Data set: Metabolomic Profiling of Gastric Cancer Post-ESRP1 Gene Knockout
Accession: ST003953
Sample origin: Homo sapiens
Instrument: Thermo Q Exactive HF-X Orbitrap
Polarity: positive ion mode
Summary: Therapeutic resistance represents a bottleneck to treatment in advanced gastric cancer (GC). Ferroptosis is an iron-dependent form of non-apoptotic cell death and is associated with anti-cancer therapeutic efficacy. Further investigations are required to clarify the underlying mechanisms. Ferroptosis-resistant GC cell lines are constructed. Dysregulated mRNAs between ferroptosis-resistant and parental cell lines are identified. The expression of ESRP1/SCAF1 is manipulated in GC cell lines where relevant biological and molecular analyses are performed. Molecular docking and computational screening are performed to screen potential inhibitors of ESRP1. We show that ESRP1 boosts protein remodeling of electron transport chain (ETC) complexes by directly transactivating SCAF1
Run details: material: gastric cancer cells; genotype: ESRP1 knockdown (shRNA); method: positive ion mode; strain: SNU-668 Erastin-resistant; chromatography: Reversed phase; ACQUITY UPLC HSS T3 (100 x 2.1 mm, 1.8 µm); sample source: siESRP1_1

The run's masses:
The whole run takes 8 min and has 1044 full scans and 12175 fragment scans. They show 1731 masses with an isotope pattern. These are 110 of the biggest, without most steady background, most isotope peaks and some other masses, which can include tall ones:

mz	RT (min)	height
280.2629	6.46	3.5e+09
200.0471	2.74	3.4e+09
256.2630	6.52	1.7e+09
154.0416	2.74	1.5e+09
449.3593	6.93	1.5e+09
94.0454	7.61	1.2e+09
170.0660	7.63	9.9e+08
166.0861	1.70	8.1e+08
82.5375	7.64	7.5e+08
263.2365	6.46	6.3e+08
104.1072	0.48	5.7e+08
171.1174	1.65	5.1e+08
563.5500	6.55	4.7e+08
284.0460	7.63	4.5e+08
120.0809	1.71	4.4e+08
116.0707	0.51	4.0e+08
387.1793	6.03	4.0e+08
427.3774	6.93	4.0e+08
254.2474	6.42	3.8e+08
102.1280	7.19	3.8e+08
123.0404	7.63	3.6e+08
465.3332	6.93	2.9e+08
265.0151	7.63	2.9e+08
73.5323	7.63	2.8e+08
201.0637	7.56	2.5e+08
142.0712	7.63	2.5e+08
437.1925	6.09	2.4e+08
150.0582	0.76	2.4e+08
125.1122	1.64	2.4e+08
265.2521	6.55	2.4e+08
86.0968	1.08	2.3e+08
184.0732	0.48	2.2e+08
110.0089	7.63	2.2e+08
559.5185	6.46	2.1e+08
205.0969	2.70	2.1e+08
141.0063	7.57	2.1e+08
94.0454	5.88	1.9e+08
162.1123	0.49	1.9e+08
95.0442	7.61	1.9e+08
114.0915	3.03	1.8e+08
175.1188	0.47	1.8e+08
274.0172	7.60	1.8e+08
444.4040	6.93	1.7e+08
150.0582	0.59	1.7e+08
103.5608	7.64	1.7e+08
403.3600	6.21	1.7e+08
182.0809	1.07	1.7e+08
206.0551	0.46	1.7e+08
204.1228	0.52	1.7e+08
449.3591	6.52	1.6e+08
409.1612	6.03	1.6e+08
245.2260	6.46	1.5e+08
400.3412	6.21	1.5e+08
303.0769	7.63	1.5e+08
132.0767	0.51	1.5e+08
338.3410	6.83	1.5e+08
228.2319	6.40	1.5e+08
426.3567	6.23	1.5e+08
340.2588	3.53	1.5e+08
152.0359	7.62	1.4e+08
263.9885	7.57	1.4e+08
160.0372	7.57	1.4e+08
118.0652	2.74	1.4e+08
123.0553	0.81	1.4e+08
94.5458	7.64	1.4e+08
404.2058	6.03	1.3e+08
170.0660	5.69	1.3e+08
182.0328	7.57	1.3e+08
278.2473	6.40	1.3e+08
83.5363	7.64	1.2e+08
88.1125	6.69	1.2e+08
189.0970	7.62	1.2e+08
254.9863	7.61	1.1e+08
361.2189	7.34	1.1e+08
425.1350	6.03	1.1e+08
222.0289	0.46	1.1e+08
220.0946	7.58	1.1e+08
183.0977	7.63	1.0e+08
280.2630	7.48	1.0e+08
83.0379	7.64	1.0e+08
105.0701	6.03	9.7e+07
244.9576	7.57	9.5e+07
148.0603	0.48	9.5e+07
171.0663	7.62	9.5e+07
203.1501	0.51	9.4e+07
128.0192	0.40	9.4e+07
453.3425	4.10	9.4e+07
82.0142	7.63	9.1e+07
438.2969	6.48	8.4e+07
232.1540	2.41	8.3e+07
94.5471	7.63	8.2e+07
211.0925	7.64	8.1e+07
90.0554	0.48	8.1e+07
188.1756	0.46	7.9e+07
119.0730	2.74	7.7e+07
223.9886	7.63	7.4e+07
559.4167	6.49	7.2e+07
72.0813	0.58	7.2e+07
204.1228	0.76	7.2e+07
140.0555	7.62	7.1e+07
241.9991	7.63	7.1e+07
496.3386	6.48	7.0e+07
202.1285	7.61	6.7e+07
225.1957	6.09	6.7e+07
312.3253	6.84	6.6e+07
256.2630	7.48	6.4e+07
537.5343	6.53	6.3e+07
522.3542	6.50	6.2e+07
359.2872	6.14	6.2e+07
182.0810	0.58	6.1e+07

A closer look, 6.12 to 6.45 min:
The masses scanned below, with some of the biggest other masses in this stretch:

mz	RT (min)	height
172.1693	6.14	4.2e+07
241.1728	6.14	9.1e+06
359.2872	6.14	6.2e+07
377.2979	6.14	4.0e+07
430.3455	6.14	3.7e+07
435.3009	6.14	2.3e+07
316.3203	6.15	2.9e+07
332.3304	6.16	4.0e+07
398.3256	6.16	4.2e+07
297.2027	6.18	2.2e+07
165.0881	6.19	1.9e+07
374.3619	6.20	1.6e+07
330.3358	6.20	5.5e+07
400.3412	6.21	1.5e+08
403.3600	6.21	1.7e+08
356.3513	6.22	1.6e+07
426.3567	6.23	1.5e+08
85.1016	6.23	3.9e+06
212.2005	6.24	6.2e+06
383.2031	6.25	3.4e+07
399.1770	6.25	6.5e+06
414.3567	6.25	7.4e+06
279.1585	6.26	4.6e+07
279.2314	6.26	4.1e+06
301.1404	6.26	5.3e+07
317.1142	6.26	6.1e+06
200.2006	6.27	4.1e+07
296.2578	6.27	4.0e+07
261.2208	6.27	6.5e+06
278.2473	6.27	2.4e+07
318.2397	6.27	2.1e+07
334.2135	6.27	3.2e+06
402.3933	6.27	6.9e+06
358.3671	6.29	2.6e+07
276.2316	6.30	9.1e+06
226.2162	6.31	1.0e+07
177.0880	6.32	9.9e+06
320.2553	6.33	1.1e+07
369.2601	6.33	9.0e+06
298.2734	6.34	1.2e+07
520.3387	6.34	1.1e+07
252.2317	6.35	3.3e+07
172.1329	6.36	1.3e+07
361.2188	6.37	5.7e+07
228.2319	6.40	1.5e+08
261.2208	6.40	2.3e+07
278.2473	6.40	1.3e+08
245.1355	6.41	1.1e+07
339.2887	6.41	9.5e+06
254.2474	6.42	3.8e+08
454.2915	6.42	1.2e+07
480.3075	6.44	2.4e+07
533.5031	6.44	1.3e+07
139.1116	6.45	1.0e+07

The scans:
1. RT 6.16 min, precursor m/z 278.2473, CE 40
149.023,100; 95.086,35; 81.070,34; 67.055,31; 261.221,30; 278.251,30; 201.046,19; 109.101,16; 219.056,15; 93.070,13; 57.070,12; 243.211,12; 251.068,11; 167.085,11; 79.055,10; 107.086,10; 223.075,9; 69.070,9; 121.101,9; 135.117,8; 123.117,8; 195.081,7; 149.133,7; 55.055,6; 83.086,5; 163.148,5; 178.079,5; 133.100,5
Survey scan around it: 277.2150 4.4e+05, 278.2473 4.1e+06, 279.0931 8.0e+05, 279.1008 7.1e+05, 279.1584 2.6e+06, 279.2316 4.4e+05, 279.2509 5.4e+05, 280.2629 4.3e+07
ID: Ion formula probably C18H32NO+.
Peaks:
- 278.251 = C18H32NO+ precursor
- 261.221 = C18H29O+ (loss of NH3)
- 243.211 = C18H27+ (loss of H2O + NH3)
- 163.148 = C12H19+ (loss of C6H13NO)
- 149.133 = C11H17+ (loss of C7H15NO)
- 135.117 = C10H15+ (loss of C8H17NO)
- 133.100 = C10H13+ (loss of C8H19NO)
- 123.117 = C9H15+ (loss of C9H17NO)
- 121.101 = C9H13+ (loss of C9H19NO)
- 109.101 = C8H13+ (loss of C10H19NO)
- 107.086 = C8H11+ (loss of C10H21NO)
- 95.086 = C7H11+ (loss of C11H21NO)
- 93.070 = C7H9+ (loss of C11H23NO)
- 83.086 = C6H11+ (loss of C12H21NO)
- 81.070 = C6H9+ (loss of C12H23NO)
- 79.055 = C6H7+ (loss of C12H25NO)
- 69.070 = C5H9+
- 67.055 = C5H7+
- 57.070 = C4H9+
- 55.055 = C4H7+

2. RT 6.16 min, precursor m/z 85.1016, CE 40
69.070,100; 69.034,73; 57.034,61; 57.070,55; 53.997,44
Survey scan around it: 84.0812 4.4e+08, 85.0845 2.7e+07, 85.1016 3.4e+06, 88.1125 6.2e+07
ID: Ion formula probably C6H13+. The spectrum may be mixed.

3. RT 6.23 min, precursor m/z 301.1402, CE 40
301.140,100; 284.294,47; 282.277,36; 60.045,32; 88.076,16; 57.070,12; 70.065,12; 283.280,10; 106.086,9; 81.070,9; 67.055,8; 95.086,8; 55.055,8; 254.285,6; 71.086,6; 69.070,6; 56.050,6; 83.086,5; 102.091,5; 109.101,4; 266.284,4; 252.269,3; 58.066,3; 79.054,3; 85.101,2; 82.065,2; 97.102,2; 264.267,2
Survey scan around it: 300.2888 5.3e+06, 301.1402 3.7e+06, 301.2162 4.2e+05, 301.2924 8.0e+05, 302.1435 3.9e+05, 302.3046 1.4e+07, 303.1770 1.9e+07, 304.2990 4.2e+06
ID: By mass alone: 109.101 C8H13+, 106.086 C4H12NO2+, 102.091 C5H12NO+, 95.086 C7H11+, 88.076 C4H10NO+, 83.086 C6H11+, 81.070 C6H9+, 79.054 C6H7+, 71.086 C5H11+, 70.065 C4H8N+, 69.070 C5H9+, 67.055 C5H7+, 60.045 C2H6NO+, 58.066 C3H8N+, 57.070 C4H9+, 56.050 C3H6N+, 55.055 C4H7+.

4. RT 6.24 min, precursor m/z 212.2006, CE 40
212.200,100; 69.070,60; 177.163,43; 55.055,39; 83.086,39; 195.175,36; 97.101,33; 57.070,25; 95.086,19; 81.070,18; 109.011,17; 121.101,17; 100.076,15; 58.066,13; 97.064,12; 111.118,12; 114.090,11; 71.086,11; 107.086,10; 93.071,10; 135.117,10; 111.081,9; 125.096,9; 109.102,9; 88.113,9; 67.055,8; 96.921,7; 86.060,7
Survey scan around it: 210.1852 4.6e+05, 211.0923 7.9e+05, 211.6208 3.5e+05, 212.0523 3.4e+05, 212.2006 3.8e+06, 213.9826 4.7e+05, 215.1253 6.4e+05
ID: Composition C13H26NO+; not identified further.
Peaks:
- 212.200 = C13H26NO+ precursor
- 195.175 = C13H23O+ (loss of NH3)
- 177.163 = C13H21+ (loss of H2O + NH3)
- 135.117 = C10H15+
- 125.096 = C8H13O+ (loss of C5H13N)
- 111.118 = C8H15+ (loss of C5H11NO)
- 111.081 = C7H11O+ (loss of C6H15N)
- 109.102 = C8H13+ (loss of C5H13NO)
- 107.086 = C8H11+
- 100.076 = C5H10NO+ (loss of C8H16)
- 97.101 = C7H13+ (loss of C6H13NO)
- 97.064 = C6H9O+ (loss of C7H17N)
- 95.086 = C7H11+ (loss of C6H15NO)
- 93.071 = C7H9+
- 88.113 = C5H14N+ (loss of C8H12O)
- 86.060 = C4H8NO+ (loss of C9H18)
- 83.086 = C6H11+ (loss of C7H15NO)
- 81.070 = C6H9+ (loss of C7H17NO)
- 71.086 = C5H11+ (loss of C8H15NO)
- 69.070 = C5H9+ (loss of C8H17NO)
- 67.055 = C5H7+ (loss of C8H19NO)
- 58.066 = C3H8N+ (loss of C10H18O)
- 57.070 = C4H9+ (loss of C9H17NO)
- 55.055 = C4H7+ (loss of C9H19NO)

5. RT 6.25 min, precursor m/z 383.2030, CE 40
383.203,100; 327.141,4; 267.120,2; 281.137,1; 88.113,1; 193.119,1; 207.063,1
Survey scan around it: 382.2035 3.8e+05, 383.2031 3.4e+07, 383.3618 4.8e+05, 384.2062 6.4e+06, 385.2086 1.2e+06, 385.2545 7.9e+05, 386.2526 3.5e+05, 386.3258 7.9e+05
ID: Likely Tributyl citrate, CCCCOC(=O)CC(O)(CC(=O)OCCCC)C(=O)OCCCC (C18H32O7, [M+Na]+). Class: Carboxylic acids and derivatives.
Peaks:
- 383.203 = C18H32NaO7+ precursor
- 327.141 = C14H24NaO7+ (loss of C4H8)
- 281.137 = C13H22NaO5+ (loss of C5H10O2)
- 267.120 = C12H20NaO5+ (loss of C6H12O2)
- 207.063 = C9H12NaO4+ (loss of C9H20O3)
Chance of each structure for C18H32O7 [M+Na]+:
- Tributyl citrate, CCCCOC(=O)CC(O)(CC(=O)OCCCC)C(=O)OCCCC: 86%
- tris(2-methylpropyl) 2-hydroxypropane-1,2,3-tricarboxylate, CC(C)COC(=O)CC(O)(CC(=O)OCC(C)C)C(=O)OCC(C)C: 6%
- something else: 8%

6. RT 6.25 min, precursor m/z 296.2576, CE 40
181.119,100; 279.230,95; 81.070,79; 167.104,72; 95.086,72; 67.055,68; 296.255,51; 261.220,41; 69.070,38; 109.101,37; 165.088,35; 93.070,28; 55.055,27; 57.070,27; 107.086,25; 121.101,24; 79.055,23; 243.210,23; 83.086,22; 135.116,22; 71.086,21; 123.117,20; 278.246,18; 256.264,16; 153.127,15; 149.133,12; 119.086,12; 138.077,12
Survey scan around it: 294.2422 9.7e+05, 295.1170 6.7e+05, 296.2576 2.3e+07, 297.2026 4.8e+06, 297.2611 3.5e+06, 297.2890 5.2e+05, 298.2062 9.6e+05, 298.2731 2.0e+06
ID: Precursor loses H2O + NH3 to 261.220. By mass alone: 149.133 C11H17+, 123.117 C9H15+, 121.101 C9H13+, 109.101 C8H13+, 107.086 C8H11+, 95.086 C7H11+, 93.070 C7H9+, 83.086 C6H11+, 81.070 C6H9+, 79.055 C6H7+, 71.086 C5H11+, 69.070 C5H9+, 67.055 C5H7+, 57.070 C4H9+, 55.055 C4H7+.

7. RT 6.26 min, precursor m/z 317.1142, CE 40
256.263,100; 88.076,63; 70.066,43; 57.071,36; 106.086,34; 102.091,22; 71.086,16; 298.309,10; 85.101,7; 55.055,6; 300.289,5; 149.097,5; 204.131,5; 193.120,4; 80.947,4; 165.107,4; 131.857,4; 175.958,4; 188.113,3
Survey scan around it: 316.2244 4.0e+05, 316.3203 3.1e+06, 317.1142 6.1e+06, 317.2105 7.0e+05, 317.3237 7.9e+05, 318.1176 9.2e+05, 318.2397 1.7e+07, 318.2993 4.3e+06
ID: By mass alone: 106.086 C4H12NO2+, 102.091 C5H12NO+, 88.076 C4H10NO+, 85.101 C6H13+, 71.086 C5H11+, 70.066 C4H8N+, 57.071 C4H9+, 55.055 C4H7+.

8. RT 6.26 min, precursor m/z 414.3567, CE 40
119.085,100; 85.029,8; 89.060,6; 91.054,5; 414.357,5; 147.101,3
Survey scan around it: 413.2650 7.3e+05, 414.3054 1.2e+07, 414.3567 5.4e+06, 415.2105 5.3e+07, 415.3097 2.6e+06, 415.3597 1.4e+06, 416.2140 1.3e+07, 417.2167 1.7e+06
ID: Ion formula probably C24H48NO4+. The spectrum may be mixed.
Peaks:
- 414.357 = C24H48NO4+ precursor
- 119.085 = C9H11+
- 91.054 = C7H7+
- 85.029 = C4H5O2+

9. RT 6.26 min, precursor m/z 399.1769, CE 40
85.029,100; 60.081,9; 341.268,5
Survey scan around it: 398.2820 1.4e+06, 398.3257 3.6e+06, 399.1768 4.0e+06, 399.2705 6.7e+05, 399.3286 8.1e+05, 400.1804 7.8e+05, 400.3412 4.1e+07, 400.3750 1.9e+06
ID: Appears at about the same time as scan 5, and together they fit one molecule, C18H32O7, as [M+Na]+ there and [M+K]+ here. Likely Tributyl citrate, CCCCOC(=O)CC(O)(CC(=O)OCCCC)C(=O)OCCCC (C18H32O7, [M+K]+). Class: Carboxylic acids and derivatives. Another ion of the same compound would help confirm this.
Peaks:
- 85.029 = C4H5O2+

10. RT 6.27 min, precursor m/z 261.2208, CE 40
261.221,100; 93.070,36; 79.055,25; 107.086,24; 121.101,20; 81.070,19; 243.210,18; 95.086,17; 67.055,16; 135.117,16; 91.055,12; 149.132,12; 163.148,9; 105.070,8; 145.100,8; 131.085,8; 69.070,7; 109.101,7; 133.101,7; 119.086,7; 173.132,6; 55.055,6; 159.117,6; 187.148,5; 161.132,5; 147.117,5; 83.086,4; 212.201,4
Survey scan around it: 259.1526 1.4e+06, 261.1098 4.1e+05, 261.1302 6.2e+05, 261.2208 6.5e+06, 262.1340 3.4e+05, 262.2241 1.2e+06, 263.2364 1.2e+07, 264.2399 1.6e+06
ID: Elutes with scan 1, whose fragments include this mass, so it may be a piece formed before the scan. From this scan alone: Composition C18H29O+; not identified further.
Peaks:
- 261.221 = C18H29O+ precursor
- 243.210 = C18H27+ (loss of H2O)
- 187.148 = C14H19+ (loss of C4H10O)
- 173.132 = C13H17+ (loss of C5H12O)
- 163.148 = C12H19+ (loss of C6H10O)
- 161.132 = C12H17+ (loss of C6H12O)
- 159.117 = C12H15+ (loss of C6H14O)
- 149.132 = C11H17+ (loss of C7H12O)
- 147.117 = C11H15+ (loss of C7H14O)
- 135.117 = C10H15+ (loss of C8H14O)
- 133.101 = C10H13+ (loss of C8H16O)
- 131.085 = C10H11+ (loss of C8H18O)
- 121.101 = C9H13+ (loss of C9H16O)
- 119.086 = C9H11+ (loss of C9H18O)
- 109.101 = C8H13+ (loss of C10H16O)
- 107.086 = C8H11+ (loss of C10H18O)
- 105.070 = C8H9+ (loss of C10H20O)
- 95.086 = C7H11+ (loss of C11H18O)
- 93.070 = C7H9+ (loss of C11H20O)
- 91.055 = C7H7+ (loss of C11H22O)
- 83.086 = C6H11+ (loss of C12H18O)
- 81.070 = C6H9+ (loss of C12H20O)
- 79.055 = C6H7+ (loss of C12H22O)
- 69.070 = C5H9+ (loss of C13H20O)
- 67.055 = C5H7+ (loss of C13H22O)
- 55.055 = C4H7+

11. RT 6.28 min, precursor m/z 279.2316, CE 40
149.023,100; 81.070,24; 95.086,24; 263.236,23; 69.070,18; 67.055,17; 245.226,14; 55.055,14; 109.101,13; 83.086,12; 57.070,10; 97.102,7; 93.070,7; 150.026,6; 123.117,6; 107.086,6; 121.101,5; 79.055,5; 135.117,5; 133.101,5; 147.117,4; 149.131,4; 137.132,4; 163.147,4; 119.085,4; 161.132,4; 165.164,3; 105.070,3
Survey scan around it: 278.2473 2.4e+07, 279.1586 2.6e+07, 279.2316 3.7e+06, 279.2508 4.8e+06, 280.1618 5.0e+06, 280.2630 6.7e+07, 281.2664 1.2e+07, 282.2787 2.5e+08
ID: Composition C18H31O2+; not identified further. The spectrum may be mixed.

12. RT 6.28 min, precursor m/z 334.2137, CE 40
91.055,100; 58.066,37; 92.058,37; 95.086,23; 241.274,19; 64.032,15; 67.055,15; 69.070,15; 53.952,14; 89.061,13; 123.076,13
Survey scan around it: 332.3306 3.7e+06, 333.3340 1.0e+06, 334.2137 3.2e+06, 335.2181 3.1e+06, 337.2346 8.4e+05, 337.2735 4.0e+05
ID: By mass alone: 95.086 C7H11+, 91.055 C7H7+, 69.070 C5H9+, 58.066 C3H8N+.

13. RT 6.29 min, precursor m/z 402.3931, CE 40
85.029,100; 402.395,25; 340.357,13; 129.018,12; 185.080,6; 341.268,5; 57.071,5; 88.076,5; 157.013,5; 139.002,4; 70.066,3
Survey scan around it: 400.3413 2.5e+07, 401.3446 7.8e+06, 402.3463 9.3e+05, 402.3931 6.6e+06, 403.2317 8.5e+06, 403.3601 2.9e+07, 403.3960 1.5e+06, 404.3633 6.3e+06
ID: Ion formula probably C24H52NO3+. The call may need more than this one scan.
Peaks:
- 402.395 = C24H52NO3+ precursor
- 340.357 = C22H46NO+ (loss of C2H6O2)
- 88.076 = C4H10NO+
- 85.029 = C4H5O2+
- 57.071 = C4H9+

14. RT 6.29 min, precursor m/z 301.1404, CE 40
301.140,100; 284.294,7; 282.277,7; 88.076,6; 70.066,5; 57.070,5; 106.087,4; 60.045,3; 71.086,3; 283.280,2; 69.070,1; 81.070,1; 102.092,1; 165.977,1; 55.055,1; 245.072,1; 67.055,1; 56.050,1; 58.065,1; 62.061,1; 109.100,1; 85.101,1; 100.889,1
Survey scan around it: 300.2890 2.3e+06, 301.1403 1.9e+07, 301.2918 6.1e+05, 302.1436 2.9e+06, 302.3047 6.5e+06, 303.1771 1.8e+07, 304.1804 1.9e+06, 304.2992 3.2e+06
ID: By mass alone: 102.092 C5H12NO+, 88.076 C4H10NO+, 85.101 C6H13+, 81.070 C6H9+, 71.086 C5H11+, 70.066 C4H8N+, 69.070 C5H9+, 67.055 C5H7+, 62.061 C2H8NO+, 60.045 C2H6NO+, 58.065 C3H8N+, 57.070 C4H9+, 56.050 C3H6N+.

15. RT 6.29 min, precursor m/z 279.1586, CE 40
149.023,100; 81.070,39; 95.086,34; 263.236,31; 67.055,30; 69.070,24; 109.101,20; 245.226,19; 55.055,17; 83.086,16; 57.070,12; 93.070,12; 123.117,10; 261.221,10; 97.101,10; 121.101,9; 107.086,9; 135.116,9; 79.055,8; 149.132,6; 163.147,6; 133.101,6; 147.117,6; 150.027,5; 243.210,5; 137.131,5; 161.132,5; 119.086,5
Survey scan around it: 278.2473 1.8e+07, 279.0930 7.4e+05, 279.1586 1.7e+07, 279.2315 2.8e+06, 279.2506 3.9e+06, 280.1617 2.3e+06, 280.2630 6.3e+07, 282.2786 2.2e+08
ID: [M+H]+ of C16H22O4; a weak lead is Dibutyl phthalate, CCCCOC(=O)c1ccccc1C(=O)OCCCC or something close to it. Class: Benzene and substituted derivatives.
Peaks:
- 163.147 = C12H19+ (loss of C4H4O4)
- 149.132 = C11H17+ (loss of C5H6O4)
- 149.023 = C8H5O3+ (loss of C8H18O)
- 147.117 = C11H15+ (loss of C5H8O4)
- 135.116 = C10H15+ (loss of C6H8O4)
- 133.101 = C10H13+ (loss of C6H10O4)
- 123.117 = C9H15+ (loss of C7H8O4)
- 121.101 = C9H13+ (loss of C7H10O4)
- 119.086 = C9H11+ (loss of C7H12O4)
- 109.101 = C8H13+ (loss of C8H10O4)
- 107.086 = C8H11+ (loss of C8H12O4)
- 97.101 = C7H13+ (loss of C9H10O4)
- 95.086 = C7H11+ (loss of C9H12O4)
- 93.070 = C7H9+ (loss of C9H14O4)
- 83.086 = C6H11+ (loss of C10H12O4)
- 81.070 = C6H9+ (loss of C10H14O4)
- 79.055 = C6H7+
- 69.070 = C5H9+
- 67.055 = C5H7+
- 57.070 = C4H9+
- 55.055 = C4H7+

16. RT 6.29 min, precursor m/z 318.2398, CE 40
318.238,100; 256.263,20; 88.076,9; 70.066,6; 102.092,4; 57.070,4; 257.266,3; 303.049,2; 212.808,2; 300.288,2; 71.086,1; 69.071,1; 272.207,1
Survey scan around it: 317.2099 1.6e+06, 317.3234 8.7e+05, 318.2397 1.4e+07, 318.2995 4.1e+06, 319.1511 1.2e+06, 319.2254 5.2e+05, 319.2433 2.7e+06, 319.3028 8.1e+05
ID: By mass alone: 102.092 C5H12NO+, 88.076 C4H10NO+, 71.086 C5H11+, 70.066 C4H8N+, 57.070 C4H9+.

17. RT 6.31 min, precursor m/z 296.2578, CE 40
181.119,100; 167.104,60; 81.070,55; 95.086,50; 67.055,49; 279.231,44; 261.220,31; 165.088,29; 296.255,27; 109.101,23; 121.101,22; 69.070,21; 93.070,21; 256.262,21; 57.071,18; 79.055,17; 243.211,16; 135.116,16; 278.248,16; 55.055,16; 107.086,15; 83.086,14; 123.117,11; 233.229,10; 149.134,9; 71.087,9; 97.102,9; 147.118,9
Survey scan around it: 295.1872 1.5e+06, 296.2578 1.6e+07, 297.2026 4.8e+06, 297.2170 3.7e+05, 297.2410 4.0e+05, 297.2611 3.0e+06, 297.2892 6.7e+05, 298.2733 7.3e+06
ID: Comes out with scan 11, and the two masses fit one molecule, C18H30O2, as [M+H]+ there and [M+NH4]+ here. That would make the ion C18H34NO2+.
Peaks:
- 278.248 = C18H32NO+ (loss of H2O)
- 243.211 = C18H27+ (loss of 2 H2O + NH3)
- 123.117 = C9H15+ (loss of C9H19NO2)
- 121.101 = C9H13+ (loss of C9H21NO2)
- 109.101 = C8H13+ (loss of C10H21NO2)
- 107.086 = C8H11+ (loss of C10H23NO2)
- 95.086 = C7H11+
- 93.070 = C7H9+
- 83.086 = C6H11+
- 81.070 = C6H9+
- 79.055 = C6H7+
- 69.070 = C5H9+
- 67.055 = C5H7+
- 57.071 = C4H9+
- 55.055 = C4H7+

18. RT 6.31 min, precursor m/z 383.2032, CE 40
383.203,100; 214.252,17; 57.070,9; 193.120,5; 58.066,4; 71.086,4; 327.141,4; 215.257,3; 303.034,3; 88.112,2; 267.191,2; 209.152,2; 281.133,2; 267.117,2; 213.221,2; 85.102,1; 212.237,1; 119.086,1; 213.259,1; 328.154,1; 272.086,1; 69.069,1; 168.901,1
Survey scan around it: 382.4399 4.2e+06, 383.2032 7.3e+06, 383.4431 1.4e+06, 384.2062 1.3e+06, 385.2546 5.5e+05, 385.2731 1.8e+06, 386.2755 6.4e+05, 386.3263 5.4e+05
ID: Ion formula probably C18H32NaO7+.

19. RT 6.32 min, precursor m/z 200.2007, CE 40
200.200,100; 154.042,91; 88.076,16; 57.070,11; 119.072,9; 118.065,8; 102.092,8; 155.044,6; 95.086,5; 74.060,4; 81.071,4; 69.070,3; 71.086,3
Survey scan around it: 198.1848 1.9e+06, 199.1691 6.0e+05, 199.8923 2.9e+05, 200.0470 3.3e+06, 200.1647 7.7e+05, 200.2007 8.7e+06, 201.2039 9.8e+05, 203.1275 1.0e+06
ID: Composition C12H26NO+; not identified further.

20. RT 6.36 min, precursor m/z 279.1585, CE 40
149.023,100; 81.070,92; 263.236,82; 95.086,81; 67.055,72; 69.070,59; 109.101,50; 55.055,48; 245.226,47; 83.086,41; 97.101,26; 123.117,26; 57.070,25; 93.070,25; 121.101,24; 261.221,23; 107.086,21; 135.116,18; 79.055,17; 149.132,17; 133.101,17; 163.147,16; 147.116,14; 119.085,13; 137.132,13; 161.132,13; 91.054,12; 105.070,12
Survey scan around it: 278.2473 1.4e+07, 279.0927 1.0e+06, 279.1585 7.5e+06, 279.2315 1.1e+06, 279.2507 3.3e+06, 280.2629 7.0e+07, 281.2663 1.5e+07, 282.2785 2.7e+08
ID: Likely formula C16H22O4 ([M+H]+, ion C16H23O4+). Class: Benzene and substituted derivatives.
Peaks:
- 163.147 = C12H19+ (loss of C4H4O4)
- 161.132 = C12H17+ (loss of C4H6O4)
- 149.132 = C11H17+ (loss of C5H6O4)
- 149.023 = C8H5O3+ (loss of C8H18O)
- 147.116 = C11H15+ (loss of C5H8O4)
- 137.132 = C10H17+ (loss of C6H6O4)
- 135.116 = C10H15+ (loss of C6H8O4)
- 133.101 = C10H13+ (loss of C6H10O4)
- 123.117 = C9H15+ (loss of C7H8O4)
- 121.101 = C9H13+ (loss of C7H10O4)
- 119.085 = C9H11+ (loss of C7H12O4)
- 109.101 = C8H13+ (loss of C8H10O4)
- 107.086 = C8H11+ (loss of C8H12O4)
- 105.070 = C8H9+ (loss of C8H14O4)
- 97.101 = C7H13+ (loss of C9H10O4)
- 95.086 = C7H11+ (loss of C9H12O4)
- 93.070 = C7H9+ (loss of C9H14O4)
- 91.054 = C7H7+ (loss of C9H16O4)
- 83.086 = C6H11+ (loss of C10H12O4)
- 81.070 = C6H9+ (loss of C10H14O4)
- 79.055 = C6H7+
- 69.070 = C5H9+
- 67.055 = C5H7+
- 57.070 = C4H9+
- 55.055 = C4H7+

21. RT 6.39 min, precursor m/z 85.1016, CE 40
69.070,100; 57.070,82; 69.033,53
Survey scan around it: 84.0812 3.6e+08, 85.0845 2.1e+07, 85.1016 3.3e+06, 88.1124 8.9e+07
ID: Ion formula probably C6H13+. The spectrum may be mixed.
Peaks:
- 69.070 = C5H9+ (loss of CH4)
- 57.070 = C4H9+ (loss of C2H4)

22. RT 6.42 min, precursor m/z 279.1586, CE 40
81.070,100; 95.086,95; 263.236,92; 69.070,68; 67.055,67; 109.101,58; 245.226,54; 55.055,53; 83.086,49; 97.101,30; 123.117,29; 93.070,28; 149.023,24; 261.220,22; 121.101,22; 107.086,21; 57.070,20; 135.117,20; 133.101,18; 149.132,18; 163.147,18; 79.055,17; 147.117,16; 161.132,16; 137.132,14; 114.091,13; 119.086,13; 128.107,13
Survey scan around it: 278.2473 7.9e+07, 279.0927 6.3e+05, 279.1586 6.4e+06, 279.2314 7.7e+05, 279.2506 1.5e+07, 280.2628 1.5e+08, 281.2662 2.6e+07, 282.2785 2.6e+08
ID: Likely formula C16H22O4 ([M+H]+, ion C16H23O4+). Class: Benzene and substituted derivatives.
Peaks:
- 163.147 = C12H19+ (loss of C4H4O4)
- 161.132 = C12H17+ (loss of C4H6O4)
- 149.132 = C11H17+ (loss of C5H6O4)
- 149.023 = C8H5O3+ (loss of C8H18O)
- 147.117 = C11H15+ (loss of C5H8O4)
- 137.132 = C10H17+ (loss of C6H6O4)
- 135.117 = C10H15+ (loss of C6H8O4)
- 133.101 = C10H13+ (loss of C6H10O4)
- 123.117 = C9H15+ (loss of C7H8O4)
- 121.101 = C9H13+ (loss of C7H10O4)
- 119.086 = C9H11+ (loss of C7H12O4)
- 109.101 = C8H13+ (loss of C8H10O4)
- 107.086 = C8H11+ (loss of C8H12O4)
- 97.101 = C7H13+ (loss of C9H10O4)
- 95.086 = C7H11+ (loss of C9H12O4)
- 93.070 = C7H9+ (loss of C9H14O4)
- 83.086 = C6H11+ (loss of C10H12O4)
- 81.070 = C6H9+ (loss of C10H14O4)
- 79.055 = C6H7+
- 69.070 = C5H9+
- 67.055 = C5H7+
- 57.070 = C4H9+
- 55.055 = C4H7+

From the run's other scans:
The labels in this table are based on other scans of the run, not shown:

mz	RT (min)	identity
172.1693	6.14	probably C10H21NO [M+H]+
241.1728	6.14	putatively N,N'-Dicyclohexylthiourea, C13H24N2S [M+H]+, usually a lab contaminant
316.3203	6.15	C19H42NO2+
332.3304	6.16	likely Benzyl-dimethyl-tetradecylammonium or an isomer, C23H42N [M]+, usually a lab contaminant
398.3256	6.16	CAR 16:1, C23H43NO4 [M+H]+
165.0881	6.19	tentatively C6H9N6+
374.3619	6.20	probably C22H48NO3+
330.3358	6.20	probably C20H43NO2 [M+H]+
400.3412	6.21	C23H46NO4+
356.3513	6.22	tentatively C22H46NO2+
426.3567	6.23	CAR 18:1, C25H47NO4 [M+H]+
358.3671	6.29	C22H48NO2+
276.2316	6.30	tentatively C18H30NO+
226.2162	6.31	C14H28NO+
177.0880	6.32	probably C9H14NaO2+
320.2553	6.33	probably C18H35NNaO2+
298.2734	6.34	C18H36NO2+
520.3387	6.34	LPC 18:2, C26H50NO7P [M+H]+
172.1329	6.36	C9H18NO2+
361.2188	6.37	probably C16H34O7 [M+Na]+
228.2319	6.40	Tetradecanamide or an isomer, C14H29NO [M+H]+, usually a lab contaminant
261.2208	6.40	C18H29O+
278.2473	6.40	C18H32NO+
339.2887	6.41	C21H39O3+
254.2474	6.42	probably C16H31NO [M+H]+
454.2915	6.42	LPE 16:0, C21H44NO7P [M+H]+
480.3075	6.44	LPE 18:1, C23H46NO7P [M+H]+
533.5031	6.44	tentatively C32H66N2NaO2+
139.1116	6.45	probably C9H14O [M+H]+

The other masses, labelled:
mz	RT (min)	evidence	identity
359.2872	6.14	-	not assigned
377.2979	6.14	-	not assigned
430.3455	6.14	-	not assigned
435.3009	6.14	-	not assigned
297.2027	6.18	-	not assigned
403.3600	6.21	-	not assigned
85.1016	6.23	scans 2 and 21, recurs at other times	tentatively C6H13+ (the spectrum may be mixed) (perhaps background, or a peak's tail)
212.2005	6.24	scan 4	C13H26NO+
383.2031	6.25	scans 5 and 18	likely Tributyl citrate, C18H32O7 [M+Na]+, usually a lab contaminant
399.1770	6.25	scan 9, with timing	probably [M+K]+ of the molecule that gives 383.2031 (likely Tributyl citrate), usually a lab contaminant
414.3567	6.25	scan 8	tentatively C24H48NO4+ (the spectrum may be mixed)
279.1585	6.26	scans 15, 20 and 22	tentatively Dibutyl phthalate or an isomer, C16H22O4 [M+H]+, usually a lab contaminant
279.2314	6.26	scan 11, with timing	probably [M+H-NH3]+ of the molecule that gives 296.2578 (C18H33NO2)
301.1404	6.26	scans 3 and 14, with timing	probably [M+Na]+ of the molecule that gives 279.1585 (tentatively Dibutyl phthalate or an isomer), usually a lab contaminant
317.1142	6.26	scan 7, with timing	probably [M+K]+ of the molecule that gives 279.1585 (tentatively Dibutyl phthalate or an isomer), usually a lab contaminant
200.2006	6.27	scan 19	probably C12H26NO+
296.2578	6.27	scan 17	C18H34NO2+, which with 318.2397, 334.2135, 278.2473 and 279.2314 fits [M+H]+ of C18H33NO2
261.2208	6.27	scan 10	C18H29O+
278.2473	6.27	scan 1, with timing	probably [M+H-H2O]+ of the molecule that gives 296.2578 (C18H33NO2)
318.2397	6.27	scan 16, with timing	probably [M+Na]+ of the molecule that gives 296.2578 (C18H33NO2)
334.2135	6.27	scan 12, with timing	probably [M+K]+ of the molecule that gives 296.2578 (C18H33NO2)
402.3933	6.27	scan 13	tentatively C24H52NO3+
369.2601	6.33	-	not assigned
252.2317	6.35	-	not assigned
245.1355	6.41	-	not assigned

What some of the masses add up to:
- At 6.25 min, 2 masses probably come from one molecule, likely Tributyl citrate (C18H32O7), usually a lab contaminant: 383.2031 [M+Na]+ and 399.1770 [M+K]+.
- At 6.26 min, 3 masses probably come from one molecule, tentatively Dibutyl phthalate or an isomer (C16H22O4), usually a lab contaminant: 279.1585 [M+H]+, 301.1404 [M+Na]+ and 317.1142 [M+K]+.
- At 6.27 min, 5 masses probably come from one molecule, C18H33NO2: 296.2578 [M+H]+, 318.2397 [M+Na]+, 334.2135 [M+K]+, 278.2473 [M+H-H2O]+ and 279.2314 [M+H-NH3]+.